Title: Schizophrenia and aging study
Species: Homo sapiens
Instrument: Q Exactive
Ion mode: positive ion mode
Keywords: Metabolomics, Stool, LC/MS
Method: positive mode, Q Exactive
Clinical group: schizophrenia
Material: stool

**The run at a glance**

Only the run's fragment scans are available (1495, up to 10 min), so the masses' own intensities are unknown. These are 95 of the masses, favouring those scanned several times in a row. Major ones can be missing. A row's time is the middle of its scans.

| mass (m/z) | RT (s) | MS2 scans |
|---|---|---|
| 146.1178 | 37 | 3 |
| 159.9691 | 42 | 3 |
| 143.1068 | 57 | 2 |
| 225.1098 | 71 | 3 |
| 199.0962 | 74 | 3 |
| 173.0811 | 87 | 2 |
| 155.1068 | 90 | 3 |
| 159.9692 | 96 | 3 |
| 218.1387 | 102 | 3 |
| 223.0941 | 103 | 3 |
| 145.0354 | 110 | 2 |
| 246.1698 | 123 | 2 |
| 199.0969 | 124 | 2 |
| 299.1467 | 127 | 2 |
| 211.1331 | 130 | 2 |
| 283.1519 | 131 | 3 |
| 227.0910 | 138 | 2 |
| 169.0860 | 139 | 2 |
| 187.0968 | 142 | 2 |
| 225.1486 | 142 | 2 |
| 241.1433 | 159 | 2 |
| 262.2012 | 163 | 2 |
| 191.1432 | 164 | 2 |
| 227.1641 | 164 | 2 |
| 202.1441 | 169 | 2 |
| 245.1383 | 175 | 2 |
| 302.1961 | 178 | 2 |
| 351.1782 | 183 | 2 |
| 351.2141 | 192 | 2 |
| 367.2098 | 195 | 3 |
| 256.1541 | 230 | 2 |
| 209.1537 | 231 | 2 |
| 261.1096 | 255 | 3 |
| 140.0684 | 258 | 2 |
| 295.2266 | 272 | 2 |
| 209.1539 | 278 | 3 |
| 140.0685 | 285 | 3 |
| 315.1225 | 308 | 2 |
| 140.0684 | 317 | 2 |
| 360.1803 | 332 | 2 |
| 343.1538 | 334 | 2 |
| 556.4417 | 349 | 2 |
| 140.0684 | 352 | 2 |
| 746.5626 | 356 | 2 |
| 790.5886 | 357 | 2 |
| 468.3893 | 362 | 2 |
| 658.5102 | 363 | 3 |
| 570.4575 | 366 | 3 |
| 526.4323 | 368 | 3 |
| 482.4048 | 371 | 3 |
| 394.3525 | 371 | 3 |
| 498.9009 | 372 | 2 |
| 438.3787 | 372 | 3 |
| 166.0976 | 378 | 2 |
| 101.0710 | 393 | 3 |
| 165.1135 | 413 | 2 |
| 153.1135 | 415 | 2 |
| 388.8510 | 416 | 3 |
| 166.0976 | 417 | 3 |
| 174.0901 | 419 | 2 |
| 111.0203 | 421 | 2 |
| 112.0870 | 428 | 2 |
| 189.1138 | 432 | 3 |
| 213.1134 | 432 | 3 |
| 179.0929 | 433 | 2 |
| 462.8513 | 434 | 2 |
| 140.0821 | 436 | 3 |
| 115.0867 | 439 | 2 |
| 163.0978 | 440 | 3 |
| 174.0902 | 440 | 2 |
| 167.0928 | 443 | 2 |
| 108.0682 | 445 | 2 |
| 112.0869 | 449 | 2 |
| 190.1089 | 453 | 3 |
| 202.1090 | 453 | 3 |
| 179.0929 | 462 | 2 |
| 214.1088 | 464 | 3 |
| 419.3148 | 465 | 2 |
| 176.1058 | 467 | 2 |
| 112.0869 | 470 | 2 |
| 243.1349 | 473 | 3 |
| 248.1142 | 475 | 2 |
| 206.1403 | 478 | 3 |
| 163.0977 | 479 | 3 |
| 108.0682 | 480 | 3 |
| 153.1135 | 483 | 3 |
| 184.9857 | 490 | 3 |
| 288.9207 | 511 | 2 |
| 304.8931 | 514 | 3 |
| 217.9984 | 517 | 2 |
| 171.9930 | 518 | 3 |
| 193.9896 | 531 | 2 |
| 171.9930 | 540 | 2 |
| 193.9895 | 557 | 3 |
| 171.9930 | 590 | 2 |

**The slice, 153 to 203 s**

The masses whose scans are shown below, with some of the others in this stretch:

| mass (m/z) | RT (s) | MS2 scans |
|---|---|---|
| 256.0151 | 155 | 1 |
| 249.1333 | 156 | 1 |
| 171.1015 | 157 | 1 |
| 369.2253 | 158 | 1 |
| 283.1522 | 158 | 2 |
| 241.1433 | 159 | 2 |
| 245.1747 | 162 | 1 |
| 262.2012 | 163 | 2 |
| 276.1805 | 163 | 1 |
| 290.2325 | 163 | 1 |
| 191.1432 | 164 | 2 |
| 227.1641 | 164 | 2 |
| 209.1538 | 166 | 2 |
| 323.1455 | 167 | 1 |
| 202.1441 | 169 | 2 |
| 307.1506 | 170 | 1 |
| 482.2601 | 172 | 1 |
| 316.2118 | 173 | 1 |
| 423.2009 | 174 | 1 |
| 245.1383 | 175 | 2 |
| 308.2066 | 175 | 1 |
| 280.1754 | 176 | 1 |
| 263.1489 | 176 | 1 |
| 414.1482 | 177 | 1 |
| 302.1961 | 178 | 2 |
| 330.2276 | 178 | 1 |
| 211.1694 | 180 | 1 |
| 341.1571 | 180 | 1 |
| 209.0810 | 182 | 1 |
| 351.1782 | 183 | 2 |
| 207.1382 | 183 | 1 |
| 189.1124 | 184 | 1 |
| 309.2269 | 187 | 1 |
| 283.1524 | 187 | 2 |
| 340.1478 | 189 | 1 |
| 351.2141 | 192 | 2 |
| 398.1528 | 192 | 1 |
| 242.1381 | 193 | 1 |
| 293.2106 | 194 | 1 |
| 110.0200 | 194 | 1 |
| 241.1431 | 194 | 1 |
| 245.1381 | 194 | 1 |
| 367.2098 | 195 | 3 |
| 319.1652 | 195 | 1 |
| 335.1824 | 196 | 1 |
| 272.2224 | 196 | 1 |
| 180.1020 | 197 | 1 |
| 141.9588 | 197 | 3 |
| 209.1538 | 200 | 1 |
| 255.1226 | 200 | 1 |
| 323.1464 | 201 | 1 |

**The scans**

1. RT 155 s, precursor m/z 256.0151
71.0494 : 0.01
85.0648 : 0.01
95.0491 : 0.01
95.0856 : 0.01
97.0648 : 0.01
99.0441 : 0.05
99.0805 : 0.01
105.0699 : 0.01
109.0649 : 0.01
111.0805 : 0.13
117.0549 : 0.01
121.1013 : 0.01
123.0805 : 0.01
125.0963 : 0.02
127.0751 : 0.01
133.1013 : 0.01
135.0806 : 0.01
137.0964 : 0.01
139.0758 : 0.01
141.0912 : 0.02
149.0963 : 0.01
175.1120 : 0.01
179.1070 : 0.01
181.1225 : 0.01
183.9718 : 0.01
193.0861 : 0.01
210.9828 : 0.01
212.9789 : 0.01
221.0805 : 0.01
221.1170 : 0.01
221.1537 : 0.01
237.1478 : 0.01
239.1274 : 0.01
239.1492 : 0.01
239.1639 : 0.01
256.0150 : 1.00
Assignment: Composition C9H8Cl2N5+; not identified further. A better scan would help confirm this.

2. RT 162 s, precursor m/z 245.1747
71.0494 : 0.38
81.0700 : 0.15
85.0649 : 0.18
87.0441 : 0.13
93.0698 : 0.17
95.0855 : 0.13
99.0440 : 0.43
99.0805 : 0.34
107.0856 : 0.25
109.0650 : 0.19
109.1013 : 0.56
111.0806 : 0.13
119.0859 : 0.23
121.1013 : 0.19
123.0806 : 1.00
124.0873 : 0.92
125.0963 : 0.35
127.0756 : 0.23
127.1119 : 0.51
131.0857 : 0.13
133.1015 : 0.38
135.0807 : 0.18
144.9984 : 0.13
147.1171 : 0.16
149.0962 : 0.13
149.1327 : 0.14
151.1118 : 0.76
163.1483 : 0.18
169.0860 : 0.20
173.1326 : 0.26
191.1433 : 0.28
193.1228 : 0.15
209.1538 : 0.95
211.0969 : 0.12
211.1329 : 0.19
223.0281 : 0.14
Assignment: C13H25O4+; most likely C13H24O4 as [M+H]+. No structure assigned. Confidence 0.92.
Fragment ions:
- 71.0494 C4H7O+
- 81.0700 C6H9+
- 85.0649 C5H9O+
- 87.0441 C4H7O2+
- 93.0698 C7H9+
- 95.0855 C7H11+
- 99.0440 C5H7O2+
- 99.0805 C6H11O+
- 107.0856 C8H11+
- 109.0650 C7H9O+
- 109.1013 C8H13+
- 111.0806 C7H11O+
- 119.0859 C9H11+
- 121.1013 C9H13+
- 123.0806 C8H11O+
- 125.0963 C8H13O+
- 127.0756 C7H11O2+
- 127.1119 C8H15O+
- 131.0857 C10H11+
- 133.1015 C10H13+
- 147.1171 C11H15+
- 149.0962 C10H13O+
- 149.1327 C11H17+
- 151.1118 C10H15O+
- 163.1483 C12H19+
- 173.1326 C13H17+
- 191.1433 C13H19O+
- 193.1228 C12H17O2+
- 209.1538 C13H21O2+
- 211.1329 C12H19O3+

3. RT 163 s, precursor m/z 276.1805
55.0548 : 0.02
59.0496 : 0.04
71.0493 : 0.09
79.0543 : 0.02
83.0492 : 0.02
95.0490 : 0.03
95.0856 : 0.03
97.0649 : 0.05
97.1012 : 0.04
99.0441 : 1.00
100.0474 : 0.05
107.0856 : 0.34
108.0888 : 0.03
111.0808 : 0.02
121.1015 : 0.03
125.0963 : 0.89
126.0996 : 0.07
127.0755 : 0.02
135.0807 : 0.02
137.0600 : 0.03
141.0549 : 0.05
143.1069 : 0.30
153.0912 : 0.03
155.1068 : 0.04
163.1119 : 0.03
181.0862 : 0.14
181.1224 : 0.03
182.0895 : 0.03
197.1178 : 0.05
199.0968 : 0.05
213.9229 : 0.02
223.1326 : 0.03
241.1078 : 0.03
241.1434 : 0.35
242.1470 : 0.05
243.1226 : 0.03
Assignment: C13H26NO5+; most likely C13H22O5 as [M+NH4]+. No structure assigned. Confidence 0.98.
Fragment ions:
- 71.0493 C4H7O+
- 97.0649 C6H9O+
- 99.0441 C5H7O2+
- 107.0856 C8H11+
- 125.0963 C8H13O+
- 141.0549 C7H9O3+
- 143.1069 C8H15O2+
- 155.1068 C9H15O2+
- 181.0862 C10H13O3+
- 197.1178 C11H17O3+
- 199.0968 C10H15O4+
- 241.1434 C13H21O4+

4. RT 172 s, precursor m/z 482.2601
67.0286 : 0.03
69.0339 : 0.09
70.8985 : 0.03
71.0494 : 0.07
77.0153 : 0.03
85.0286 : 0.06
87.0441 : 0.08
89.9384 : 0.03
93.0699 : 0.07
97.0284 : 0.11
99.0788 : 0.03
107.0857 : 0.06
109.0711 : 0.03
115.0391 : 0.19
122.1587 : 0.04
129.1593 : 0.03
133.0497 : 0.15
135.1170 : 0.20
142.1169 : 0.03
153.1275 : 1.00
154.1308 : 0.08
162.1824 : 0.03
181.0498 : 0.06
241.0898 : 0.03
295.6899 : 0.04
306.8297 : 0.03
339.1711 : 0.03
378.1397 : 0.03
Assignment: C21H40NO11+; most likely C21H36O11 as [M+NH4]+. No structure assigned. Confidence 0.97.
Possible structures for C21H36O11 [M+NH4]+ (probability):
- C=CC1(C)CCC(C(C)(C)OC2OC(COC3OCC(O)(CO)C3O)C(O)C(O)C2O)O1, p=0.13
- CC1(C)C2CCC(O)(COC3OC(COC4OCC(O)(CO)C4O)C(O)C(O)C3O)C1C2, p=0.04
- CC1(C)OC2(C)CCC1CC2OC1OC(COC2OCC(O)(CO)C2O)C(O)C(O)C1O, p=0.04
- Linalool oxide D 3-[apiosyl-(1->6)-glucoside], C=CC1(C)CCC(OC2OC(COC3OCC(O)(CO)C3O)C(O)C(O)C2O)C(C)(C)O1, p=0.04
- other, p=0.75
Fragment ions:
- 69.0339 C4H5O+
- 71.0494 C4H7O+
- 85.0286 C4H5O2+
- 87.0441 C4H7O2+
- 93.0699 C7H9+
- 97.0284 C5H5O2+
- 107.0857 C8H11+
- 115.0391 C5H7O3+
- 133.0497 C5H9O4+
- 135.1170 C10H15+
- 153.1275 C10H17O+
- 181.0498 C9H9O4+

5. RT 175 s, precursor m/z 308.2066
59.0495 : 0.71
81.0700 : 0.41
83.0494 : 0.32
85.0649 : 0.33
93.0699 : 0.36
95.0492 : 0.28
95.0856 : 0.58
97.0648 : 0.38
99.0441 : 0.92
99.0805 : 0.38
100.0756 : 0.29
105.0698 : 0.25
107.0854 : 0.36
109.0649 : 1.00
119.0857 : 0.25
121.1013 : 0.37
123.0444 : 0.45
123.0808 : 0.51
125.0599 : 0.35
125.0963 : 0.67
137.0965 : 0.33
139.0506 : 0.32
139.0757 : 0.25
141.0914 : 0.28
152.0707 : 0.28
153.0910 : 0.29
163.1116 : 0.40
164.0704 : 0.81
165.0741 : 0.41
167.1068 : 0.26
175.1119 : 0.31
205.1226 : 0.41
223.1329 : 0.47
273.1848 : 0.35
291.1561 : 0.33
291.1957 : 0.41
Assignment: Composition C14H30NO6+; not identified further. Confidence 0.95.
Fragment ions:
- 59.0495 C3H7O+
- 81.0700 C6H9+
- 83.0494 C5H7O+
- 85.0649 C5H9O+
- 93.0699 C7H9+
- 95.0492 C6H7O+
- 95.0856 C7H11+
- 97.0648 C6H9O+
- 99.0441 C5H7O2+
- 99.0805 C6H11O+
- 105.0698 C8H9+
- 107.0854 C8H11+
- 109.0649 C7H9O+
- 119.0857 C9H11+
- 121.1013 C9H13+
- 123.0444 C7H7O2+
- 123.0808 C8H11O+
- 125.0599 C7H9O2+
- 125.0963 C8H13O+
- 137.0965 C9H13O+
- 139.0757 C8H11O2+
- 141.0914 C8H13O2+
- 152.0707 C8H10NO2+
- 153.0910 C9H13O2+
- 163.1116 C11H15O+
- 164.0704 C9H10NO2+
- 167.1068 C10H15O2+
- 175.1119 C12H15O+
- 205.1226 C13H17O2+
- 223.1329 C13H19O3+

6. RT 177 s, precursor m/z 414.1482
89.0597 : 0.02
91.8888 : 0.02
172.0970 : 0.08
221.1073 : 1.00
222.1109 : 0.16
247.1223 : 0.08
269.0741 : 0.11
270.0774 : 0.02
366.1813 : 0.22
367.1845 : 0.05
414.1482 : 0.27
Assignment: C21H24N3O4S+; most likely C21H23N3O4S as [M+H]+. No structure assigned. Confidence 0.95. Likely class: Benzothiazepines.
Possible structures for C21H23N3O4S [M+H]+ (probability):
- O=C(O)COCCN1CCN(C2=Nc3ccccc3S(=O)c3ccccc32)CC1 (in silico), p=0.20
- other, p=0.80
Fragment ions:
- 172.0970 C8H14NO3+
- 221.1073 C15H13N2+
- 247.1223 C17H15N2+
- 269.0741 C15H13N2OS+
- 366.1813 C21H24N3O3+
- 414.1482 C21H24N3O4S+ (precursor)

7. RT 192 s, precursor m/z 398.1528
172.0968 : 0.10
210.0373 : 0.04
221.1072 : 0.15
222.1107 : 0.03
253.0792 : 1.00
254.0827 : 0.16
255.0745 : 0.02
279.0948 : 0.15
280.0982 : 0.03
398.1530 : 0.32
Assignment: [M+H]+ of C21H23N3O3S, probably O=C(O)COCCN1CCN(C2=Nc3ccccc3Sc3ccccc32)CC1. Confidence 0.74.
Possible structures for C21H23N3O3S [M+H]+ (probability):
- O=C(O)COCCN1CCN(C2=Nc3ccccc3Sc3ccccc32)CC1, p=0.74
- other, p=0.26
Fragment ions:
- 172.0968 C8H14NO3+
- 221.1072 C15H13N2+
- 253.0792 C15H13N2S+
- 279.0948 C17H15N2S+
- 398.1530 C21H24N3O3S+ (precursor)

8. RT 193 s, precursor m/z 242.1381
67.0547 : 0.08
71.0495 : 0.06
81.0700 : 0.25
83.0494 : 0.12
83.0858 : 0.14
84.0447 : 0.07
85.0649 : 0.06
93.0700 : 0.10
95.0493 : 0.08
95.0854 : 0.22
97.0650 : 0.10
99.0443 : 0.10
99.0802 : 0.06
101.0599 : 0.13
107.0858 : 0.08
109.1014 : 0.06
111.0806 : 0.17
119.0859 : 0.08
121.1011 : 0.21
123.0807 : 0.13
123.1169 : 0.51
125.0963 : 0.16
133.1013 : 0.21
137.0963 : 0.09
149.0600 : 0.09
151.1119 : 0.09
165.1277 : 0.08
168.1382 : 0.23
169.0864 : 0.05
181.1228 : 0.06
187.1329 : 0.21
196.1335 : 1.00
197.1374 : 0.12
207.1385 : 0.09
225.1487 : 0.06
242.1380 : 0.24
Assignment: Ion formula probably C12H20NO4+. Confidence 0.65.
Fragment ions:
- 67.0547 C5H7+
- 71.0495 C4H7O+
- 81.0700 C6H9+
- 83.0494 C5H7O+
- 83.0858 C6H11+
- 84.0447 C4H6NO+
- 85.0649 C5H9O+
- 93.0700 C7H9+
- 95.0493 C6H7O+
- 95.0854 C7H11+
- 97.0650 C6H9O+
- 99.0443 C5H7O2+
- 99.0802 C6H11O+
- 101.0599 C5H9O2+
- 107.0858 C8H11+
- 109.1014 C8H13+
- 111.0806 C7H11O+
- 119.0859 C9H11+
- 121.1011 C9H13+
- 123.0807 C8H11O+
- 123.1169 C9H15+
- 125.0963 C8H13O+
- 133.1013 C10H13+
- 137.0963 C9H13O+
- 149.0600 C9H9O2+
- 151.1119 C10H15O+
- 165.1277 C11H17O+
- 168.1382 C10H18NO+
- 169.0864 C9H13O3+
- 181.1228 C11H17O2+
- 187.1329 C10H19O3+
- 196.1335 C11H18NO2+
- 242.1380 C12H20NO4+ (precursor)

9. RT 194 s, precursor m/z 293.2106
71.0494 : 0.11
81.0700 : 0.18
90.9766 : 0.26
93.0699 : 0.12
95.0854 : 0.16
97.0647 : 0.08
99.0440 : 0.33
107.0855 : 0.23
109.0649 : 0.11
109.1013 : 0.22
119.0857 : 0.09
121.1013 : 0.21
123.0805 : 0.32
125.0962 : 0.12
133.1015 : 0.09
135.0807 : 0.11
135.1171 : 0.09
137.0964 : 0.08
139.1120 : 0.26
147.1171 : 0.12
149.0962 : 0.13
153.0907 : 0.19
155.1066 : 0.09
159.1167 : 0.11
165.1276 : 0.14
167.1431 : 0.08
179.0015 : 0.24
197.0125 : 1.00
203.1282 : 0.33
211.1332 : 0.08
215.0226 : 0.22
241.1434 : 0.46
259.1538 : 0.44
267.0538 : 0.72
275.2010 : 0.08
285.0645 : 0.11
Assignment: Composition C18H29O3+; not identified further. Much of the strong signal is not assigned to this ion.

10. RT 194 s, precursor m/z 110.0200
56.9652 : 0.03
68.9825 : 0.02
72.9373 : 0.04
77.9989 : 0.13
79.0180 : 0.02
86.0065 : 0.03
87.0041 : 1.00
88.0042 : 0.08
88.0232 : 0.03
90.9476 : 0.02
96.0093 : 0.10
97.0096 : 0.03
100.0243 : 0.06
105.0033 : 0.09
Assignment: Reads as inorganic or metal-containing ion. Confidence 0.91.

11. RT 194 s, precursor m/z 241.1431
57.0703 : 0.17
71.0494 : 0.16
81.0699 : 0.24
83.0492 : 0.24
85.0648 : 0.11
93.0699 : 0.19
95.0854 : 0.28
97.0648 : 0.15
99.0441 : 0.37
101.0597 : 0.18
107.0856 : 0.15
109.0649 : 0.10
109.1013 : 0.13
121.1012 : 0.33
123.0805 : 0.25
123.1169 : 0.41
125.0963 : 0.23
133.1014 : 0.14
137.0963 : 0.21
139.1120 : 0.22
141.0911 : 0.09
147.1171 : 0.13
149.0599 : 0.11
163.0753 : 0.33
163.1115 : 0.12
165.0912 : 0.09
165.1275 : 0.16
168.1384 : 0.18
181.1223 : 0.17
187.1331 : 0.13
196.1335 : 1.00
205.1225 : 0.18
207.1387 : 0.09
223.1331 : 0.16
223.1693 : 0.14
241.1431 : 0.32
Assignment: Ion formula probably C13H21O4+. Confidence 0.87.
Possible structures for C13H20O4 [M+H]+ (probability):
- bis(prop-2-enyl) heptanedioate, C=CCOC(=O)CCCCCC(=O)OCC=C, p=0.04
- C#CCOC(=O)CCCCCCCCC(=O)O (in silico), p=0.03
- 9-acetyloxynona-2,7-dienyl acetate, CC(=O)OCC=CCCCC=CCOC(C)=O, p=0.03
- other, p=0.90
Fragment ions:
- 57.0703 C4H9+
- 71.0494 C4H7O+
- 81.0699 C6H9+
- 83.0492 C5H7O+
- 85.0648 C5H9O+
- 93.0699 C7H9+
- 95.0854 C7H11+
- 97.0648 C6H9O+
- 99.0441 C5H7O2+
- 101.0597 C5H9O2+
- 107.0856 C8H11+
- 109.0649 C7H9O+
- 109.1013 C8H13+
- 121.1012 C9H13+
- 123.0805 C8H11O+
- 123.1169 C9H15+
- 125.0963 C8H13O+
- 133.1014 C10H13+
- 137.0963 C9H13O+
- 139.1120 C9H15O+
- 141.0911 C8H13O2+
- 147.1171 C11H15+
- 163.0753 C10H11O2+
- 163.1115 C11H15O+
- 165.0912 C10H13O2+
- 165.1275 C11H17O+
- 181.1223 C11H17O2+
- 187.1331 C10H19O3+
- 205.1225 C13H17O2+
- 223.1331 C13H19O3+
- 241.1431 C13H21O4+ (precursor)

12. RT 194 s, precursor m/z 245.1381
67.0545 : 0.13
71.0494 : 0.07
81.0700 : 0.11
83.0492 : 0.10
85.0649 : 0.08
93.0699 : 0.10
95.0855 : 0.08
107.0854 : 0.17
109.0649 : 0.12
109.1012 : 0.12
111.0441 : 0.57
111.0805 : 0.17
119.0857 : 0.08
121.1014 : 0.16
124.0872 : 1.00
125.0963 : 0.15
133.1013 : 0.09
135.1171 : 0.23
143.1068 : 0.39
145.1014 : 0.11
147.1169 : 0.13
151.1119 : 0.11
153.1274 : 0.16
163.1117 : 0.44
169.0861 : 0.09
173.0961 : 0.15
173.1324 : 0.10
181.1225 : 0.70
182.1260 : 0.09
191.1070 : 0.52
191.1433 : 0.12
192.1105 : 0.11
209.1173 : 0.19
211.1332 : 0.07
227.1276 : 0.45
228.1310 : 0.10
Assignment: Composition C12H21O5+; not identified further. Confidence 1.00.
Fragment ions:
- 67.0545 C5H7+
- 71.0494 C4H7O+
- 81.0700 C6H9+
- 83.0492 C5H7O+
- 85.0649 C5H9O+
- 93.0699 C7H9+
- 95.0855 C7H11+
- 107.0854 C8H11+
- 109.0649 C7H9O+
- 109.1012 C8H13+
- 111.0441 C6H7O2+
- 111.0805 C7H11O+
- 119.0857 C9H11+
- 121.1014 C9H13+
- 125.0963 C8H13O+
- 133.1013 C10H13+
- 135.1171 C10H15+
- 143.1068 C8H15O2+
- 145.1014 C11H13+
- 147.1169 C11H15+
- 151.1119 C10H15O+
- 153.1274 C10H17O+
- 163.1117 C11H15O+
- 169.0861 C9H13O3+
- 173.0961 C12H13O+
- 181.1225 C11H17O2+
- 191.1070 C12H15O2+
- 209.1173 C12H17O3+
- 227.1276 C12H19O4+

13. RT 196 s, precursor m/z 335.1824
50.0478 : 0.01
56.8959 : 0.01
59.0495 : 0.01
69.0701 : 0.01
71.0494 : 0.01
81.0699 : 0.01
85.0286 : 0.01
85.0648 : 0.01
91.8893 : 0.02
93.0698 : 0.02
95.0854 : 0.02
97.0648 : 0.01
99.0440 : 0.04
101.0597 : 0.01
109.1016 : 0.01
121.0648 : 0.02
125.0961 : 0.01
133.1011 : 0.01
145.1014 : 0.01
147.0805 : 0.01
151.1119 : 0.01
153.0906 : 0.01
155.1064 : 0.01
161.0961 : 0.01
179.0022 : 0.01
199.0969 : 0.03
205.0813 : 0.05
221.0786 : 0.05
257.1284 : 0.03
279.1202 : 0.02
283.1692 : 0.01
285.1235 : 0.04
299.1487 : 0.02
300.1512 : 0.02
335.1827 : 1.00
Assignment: Ion formula probably C17H28NaO5+. A better scan would help confirm this. Confidence 0.82.
Fragment ions:
- 59.0495 C3H7O+
- 69.0701 C5H9+
- 71.0494 C4H7O+
- 81.0699 C6H9+
- 85.0286 C4H5O2+
- 85.0648 C5H9O+
- 93.0698 C7H9+
- 95.0854 C7H11+
- 97.0648 C6H9O+
- 99.0440 C5H7O2+
- 101.0597 C5H9O2+
- 109.1016 C8H13+
- 121.0648 C8H9O+
- 125.0961 C8H13O+
- 133.1011 C10H13+
- 145.1014 C11H13+
- 147.0805 C10H11O+
- 151.1119 C10H15O+
- 153.0906 C9H13O2+
- 155.1064 C9H15O2+
- 161.0961 C11H13O+
- 199.0969 C10H15O4+
- 221.0786 C10H14NaO4+
- 279.1202 C13H20NaO5+
- 335.1827 C17H28NaO5+ (precursor)

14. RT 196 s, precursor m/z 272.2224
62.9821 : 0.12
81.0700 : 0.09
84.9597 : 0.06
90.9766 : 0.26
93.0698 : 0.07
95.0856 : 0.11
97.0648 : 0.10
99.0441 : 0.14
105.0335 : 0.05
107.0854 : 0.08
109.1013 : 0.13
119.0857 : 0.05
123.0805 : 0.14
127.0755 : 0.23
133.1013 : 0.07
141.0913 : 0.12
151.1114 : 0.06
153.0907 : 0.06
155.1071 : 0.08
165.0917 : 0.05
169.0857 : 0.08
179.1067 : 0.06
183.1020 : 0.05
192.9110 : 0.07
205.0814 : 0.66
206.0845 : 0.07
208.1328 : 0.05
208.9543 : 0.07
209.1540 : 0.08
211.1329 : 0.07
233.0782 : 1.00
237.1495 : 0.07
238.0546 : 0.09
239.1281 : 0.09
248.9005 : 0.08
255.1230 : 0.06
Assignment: Ion formula probably C15H30NO3+. A better scan would help confirm this. Much of the strong signal is not assigned to this ion.

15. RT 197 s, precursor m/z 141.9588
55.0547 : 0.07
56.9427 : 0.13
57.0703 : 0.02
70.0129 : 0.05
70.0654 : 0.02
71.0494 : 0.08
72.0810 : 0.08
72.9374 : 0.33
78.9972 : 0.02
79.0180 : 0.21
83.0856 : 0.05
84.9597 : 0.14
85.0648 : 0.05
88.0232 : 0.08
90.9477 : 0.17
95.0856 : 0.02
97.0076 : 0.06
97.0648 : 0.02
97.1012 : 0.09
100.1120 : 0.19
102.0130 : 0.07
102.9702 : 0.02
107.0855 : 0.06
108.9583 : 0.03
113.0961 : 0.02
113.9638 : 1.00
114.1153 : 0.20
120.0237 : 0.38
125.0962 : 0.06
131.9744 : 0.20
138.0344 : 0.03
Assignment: Likely iron adduct ion: FeC3H4NO2+. Confidence 0.97.

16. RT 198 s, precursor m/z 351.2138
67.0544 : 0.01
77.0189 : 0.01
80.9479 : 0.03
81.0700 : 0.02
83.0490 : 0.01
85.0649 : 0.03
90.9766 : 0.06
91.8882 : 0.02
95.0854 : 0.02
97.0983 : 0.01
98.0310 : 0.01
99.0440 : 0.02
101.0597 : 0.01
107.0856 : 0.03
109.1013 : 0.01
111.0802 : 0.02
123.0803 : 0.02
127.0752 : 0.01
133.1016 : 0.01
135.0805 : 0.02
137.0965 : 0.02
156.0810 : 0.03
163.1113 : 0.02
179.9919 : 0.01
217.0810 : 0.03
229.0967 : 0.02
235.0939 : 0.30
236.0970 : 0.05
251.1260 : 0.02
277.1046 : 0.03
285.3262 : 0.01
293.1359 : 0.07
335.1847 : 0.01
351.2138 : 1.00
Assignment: C18H32NaO5+; most likely C18H32O5 as [M+Na]+. No structure assigned. A better scan would help confirm this. Confidence 0.77.
Fragment ions:
- 67.0544 C5H7+
- 81.0700 C6H9+
- 83.0490 C5H7O+
- 85.0649 C5H9O+
- 95.0854 C7H11+
- 99.0440 C5H7O2+
- 101.0597 C5H9O2+
- 107.0856 C8H11+
- 111.0802 C7H11O+
- 123.0803 C8H11O+
- 127.0752 C7H11O2+
- 133.1016 C10H13+
- 135.0805 C9H11O+
- 137.0965 C9H13O+
- 163.1113 C11H15O+
- 235.0939 C11H16NaO4+
- 251.1260 C12H20NaO4+
- 293.1359 C14H22NaO5+
- 351.2138 C18H32NaO5+ (precursor)

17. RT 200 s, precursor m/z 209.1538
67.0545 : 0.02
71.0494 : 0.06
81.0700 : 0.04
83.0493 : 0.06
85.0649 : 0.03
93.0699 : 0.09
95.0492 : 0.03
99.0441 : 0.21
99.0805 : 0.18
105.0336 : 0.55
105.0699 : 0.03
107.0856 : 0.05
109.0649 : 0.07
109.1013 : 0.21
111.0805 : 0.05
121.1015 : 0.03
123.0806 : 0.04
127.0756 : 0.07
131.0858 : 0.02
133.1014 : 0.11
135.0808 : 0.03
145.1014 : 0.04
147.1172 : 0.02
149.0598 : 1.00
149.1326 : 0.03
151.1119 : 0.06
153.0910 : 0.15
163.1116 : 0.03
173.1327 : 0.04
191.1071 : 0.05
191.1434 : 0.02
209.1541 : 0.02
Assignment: C13H21O2+; most likely C13H20O2 as [M+H]+. No structure assigned. Confidence 0.88.
Fragment ions:
- 71.0494 C4H7O+
- 83.0493 C5H7O+
- 93.0699 C7H9+
- 99.0441 C5H7O2+
- 99.0805 C6H11O+
- 105.0336 C7H5O+
- 107.0856 C8H11+
- 109.0649 C7H9O+
- 109.1013 C8H13+
- 111.0805 C7H11O+
- 123.0806 C8H11O+
- 127.0756 C7H11O2+
- 133.1014 C10H13+
- 145.1014 C11H13+
- 151.1119 C10H15O+
- 153.0910 C9H13O2+
- 209.1541 C13H21O2+ (precursor)

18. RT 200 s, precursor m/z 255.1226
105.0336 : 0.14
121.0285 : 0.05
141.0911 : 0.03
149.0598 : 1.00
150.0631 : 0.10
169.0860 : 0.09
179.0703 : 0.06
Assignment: [M+H]+ of C13H18O5, probably 2-[2-(2-hydroxyethoxy)ethoxy]ethyl benzoate, O=C(OCCOCCOCCO)c1ccccc1. Confidence 0.78. Likely class: Benzene and substituted derivatives.
Possible structures for C13H18O5 [M+H]+ (probability):
- 2-[2-(2-hydroxyethoxy)ethoxy]ethyl benzoate, O=C(OCCOCCOCCO)c1ccccc1, p=0.78
- other, p=0.22
Fragment ions:
- 105.0336 C7H5O+ benzoyl
- 121.0285 C7H5O2+ (piece *OC(=O)c1ccccc1)
- 149.0598 C9H9O2+ (piece *CCOC(=O)c1ccccc1)
- 169.0860 C9H13O3+
- 179.0703 C10H11O3+ (piece *COCCOC(=O)c1ccccc1)

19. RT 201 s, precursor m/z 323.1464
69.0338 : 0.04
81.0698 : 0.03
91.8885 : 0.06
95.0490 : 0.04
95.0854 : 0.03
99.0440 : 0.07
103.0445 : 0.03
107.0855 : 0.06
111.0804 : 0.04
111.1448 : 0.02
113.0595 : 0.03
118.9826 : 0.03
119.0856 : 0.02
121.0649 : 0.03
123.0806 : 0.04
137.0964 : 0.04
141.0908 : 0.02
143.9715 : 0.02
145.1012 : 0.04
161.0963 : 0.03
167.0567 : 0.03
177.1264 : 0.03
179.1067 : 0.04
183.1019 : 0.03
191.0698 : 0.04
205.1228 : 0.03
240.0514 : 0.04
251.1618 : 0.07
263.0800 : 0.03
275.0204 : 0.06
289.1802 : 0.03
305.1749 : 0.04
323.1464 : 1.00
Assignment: Ion formula probably C15H24NaO6+. Confidence 0.82.
Fragment ions:
- 69.0338 C4H5O+
- 81.0698 C6H9+
- 95.0490 C6H7O+
- 95.0854 C7H11+
- 99.0440 C5H7O2+
- 107.0855 C8H11+
- 111.0804 C7H11O+
- 113.0595 C6H9O2+
- 119.0856 C9H11+
- 121.0649 C8H9O+
- 123.0806 C8H11O+
- 137.0964 C9H13O+
- 141.0908 C8H13O2+
- 145.1012 C11H13+
- 161.0963 C11H13O+
- 179.1067 C11H15O2+
- 183.1019 C10H15O3+
- 205.1228 C13H17O2+
- 251.1618 C13H24NaO3+
- 323.1464 C15H24NaO6+ (precursor)

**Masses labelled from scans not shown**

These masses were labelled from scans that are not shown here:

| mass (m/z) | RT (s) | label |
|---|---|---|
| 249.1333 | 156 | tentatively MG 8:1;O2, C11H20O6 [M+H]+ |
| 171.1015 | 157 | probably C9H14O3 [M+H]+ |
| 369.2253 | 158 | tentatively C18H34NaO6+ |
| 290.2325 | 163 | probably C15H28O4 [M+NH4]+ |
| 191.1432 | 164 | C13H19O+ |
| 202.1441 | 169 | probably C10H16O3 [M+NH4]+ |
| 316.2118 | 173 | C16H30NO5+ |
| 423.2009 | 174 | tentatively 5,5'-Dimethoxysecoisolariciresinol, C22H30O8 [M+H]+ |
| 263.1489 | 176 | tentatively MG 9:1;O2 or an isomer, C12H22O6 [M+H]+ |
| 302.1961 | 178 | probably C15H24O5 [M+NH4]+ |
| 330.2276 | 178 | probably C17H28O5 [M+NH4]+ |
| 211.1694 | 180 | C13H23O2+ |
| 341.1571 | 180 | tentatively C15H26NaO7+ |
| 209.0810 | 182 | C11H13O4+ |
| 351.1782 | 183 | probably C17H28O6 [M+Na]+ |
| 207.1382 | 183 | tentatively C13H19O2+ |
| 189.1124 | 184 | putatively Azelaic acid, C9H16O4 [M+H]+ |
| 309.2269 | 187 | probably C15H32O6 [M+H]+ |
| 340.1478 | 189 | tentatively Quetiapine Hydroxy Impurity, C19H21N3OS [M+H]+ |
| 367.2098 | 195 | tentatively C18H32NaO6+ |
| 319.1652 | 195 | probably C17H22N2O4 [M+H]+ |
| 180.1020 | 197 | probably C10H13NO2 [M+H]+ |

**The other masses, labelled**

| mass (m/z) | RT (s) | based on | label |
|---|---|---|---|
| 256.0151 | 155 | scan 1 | probably C9H8Cl2N5+ |
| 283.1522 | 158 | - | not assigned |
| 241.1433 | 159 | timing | probably [M+H-H2O]+ of the molecule that gives 276.1805 (C13H22O5) |
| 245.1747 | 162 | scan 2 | probably C13H24O4 [M+H]+ |
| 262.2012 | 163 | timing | probably [M+NH4]+ of the molecule that gives 245.1747 (C13H24O4) |
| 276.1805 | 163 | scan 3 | probably C13H22O5 [M+NH4]+ |
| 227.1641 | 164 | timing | probably [M+H-H2O]+ of the molecule that gives 245.1747 (C13H24O4) |
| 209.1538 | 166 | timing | probably [M+H-2H2O]+ of the molecule that gives 245.1747 (C13H24O4) |
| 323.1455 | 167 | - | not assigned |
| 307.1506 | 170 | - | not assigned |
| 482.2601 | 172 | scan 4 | probably C21H36O11 [M+NH4]+ |
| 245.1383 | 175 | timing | probably [M+H-H2O]+ of the molecule that gives 263.1489 (tentatively MG 9:1;O2 or an isomer) |
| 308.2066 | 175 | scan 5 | C14H30NO6+ |
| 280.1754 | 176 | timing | probably [M+NH4]+ of the molecule that gives 263.1489 (tentatively MG 9:1;O2 or an isomer) |
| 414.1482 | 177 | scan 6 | probably C21H23N3O4S [M+H]+ |
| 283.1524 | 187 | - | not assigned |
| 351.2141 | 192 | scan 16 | probably C18H32O5 [M+Na]+ |
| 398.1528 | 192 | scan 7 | likely O=C(O)COCCN1CCN(C2=Nc3ccccc3Sc3ccccc32)CC1, C21H23N3O3S [M+H]+ |
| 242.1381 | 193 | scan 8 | tentatively C12H20NO4+ |
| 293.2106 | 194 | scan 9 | probably C18H29O3+ (the spectrum may be mixed) |
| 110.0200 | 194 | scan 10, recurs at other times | probably an inorganic or metal-containing ion (perhaps background, or a peak's tail) |
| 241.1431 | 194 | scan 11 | tentatively C13H21O4+ |
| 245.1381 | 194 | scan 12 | C12H21O5+ |
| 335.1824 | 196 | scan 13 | tentatively C17H28NaO5+ |
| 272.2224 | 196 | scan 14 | tentatively C15H30NO3+ (the spectrum may be mixed) |
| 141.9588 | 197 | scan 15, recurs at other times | probably an iron adduct ion (perhaps background, or a peak's tail) |
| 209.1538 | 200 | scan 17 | probably C13H20O2 [M+H]+ |
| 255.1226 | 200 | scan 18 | likely 2-[2-(2-hydroxyethoxy)ethoxy]ethyl benzoate, C13H18O5 [M+H]+, usually a lab contaminant |
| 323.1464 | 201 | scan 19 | tentatively C15H24NaO6+ |

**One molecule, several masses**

- At 162 s, 4 masses probably come from one molecule, C13H24O4: 245.1747 [M+H]+, 262.2012 [M+NH4]+, 227.1641 [M+H-H2O]+ and 209.1538 [M+H-2H2O]+.
- At 163 s, 2 masses probably come from one molecule, C13H22O5: 276.1805 [M+NH4]+ and 241.1433 [M+H-H2O]+.
- At 176 s, 3 masses probably come from one molecule, tentatively MG 9:1;O2 or an isomer (C12H22O6): 263.1489 [M+H]+, 280.1754 [M+NH4]+ and 245.1383 [M+H-H2O]+.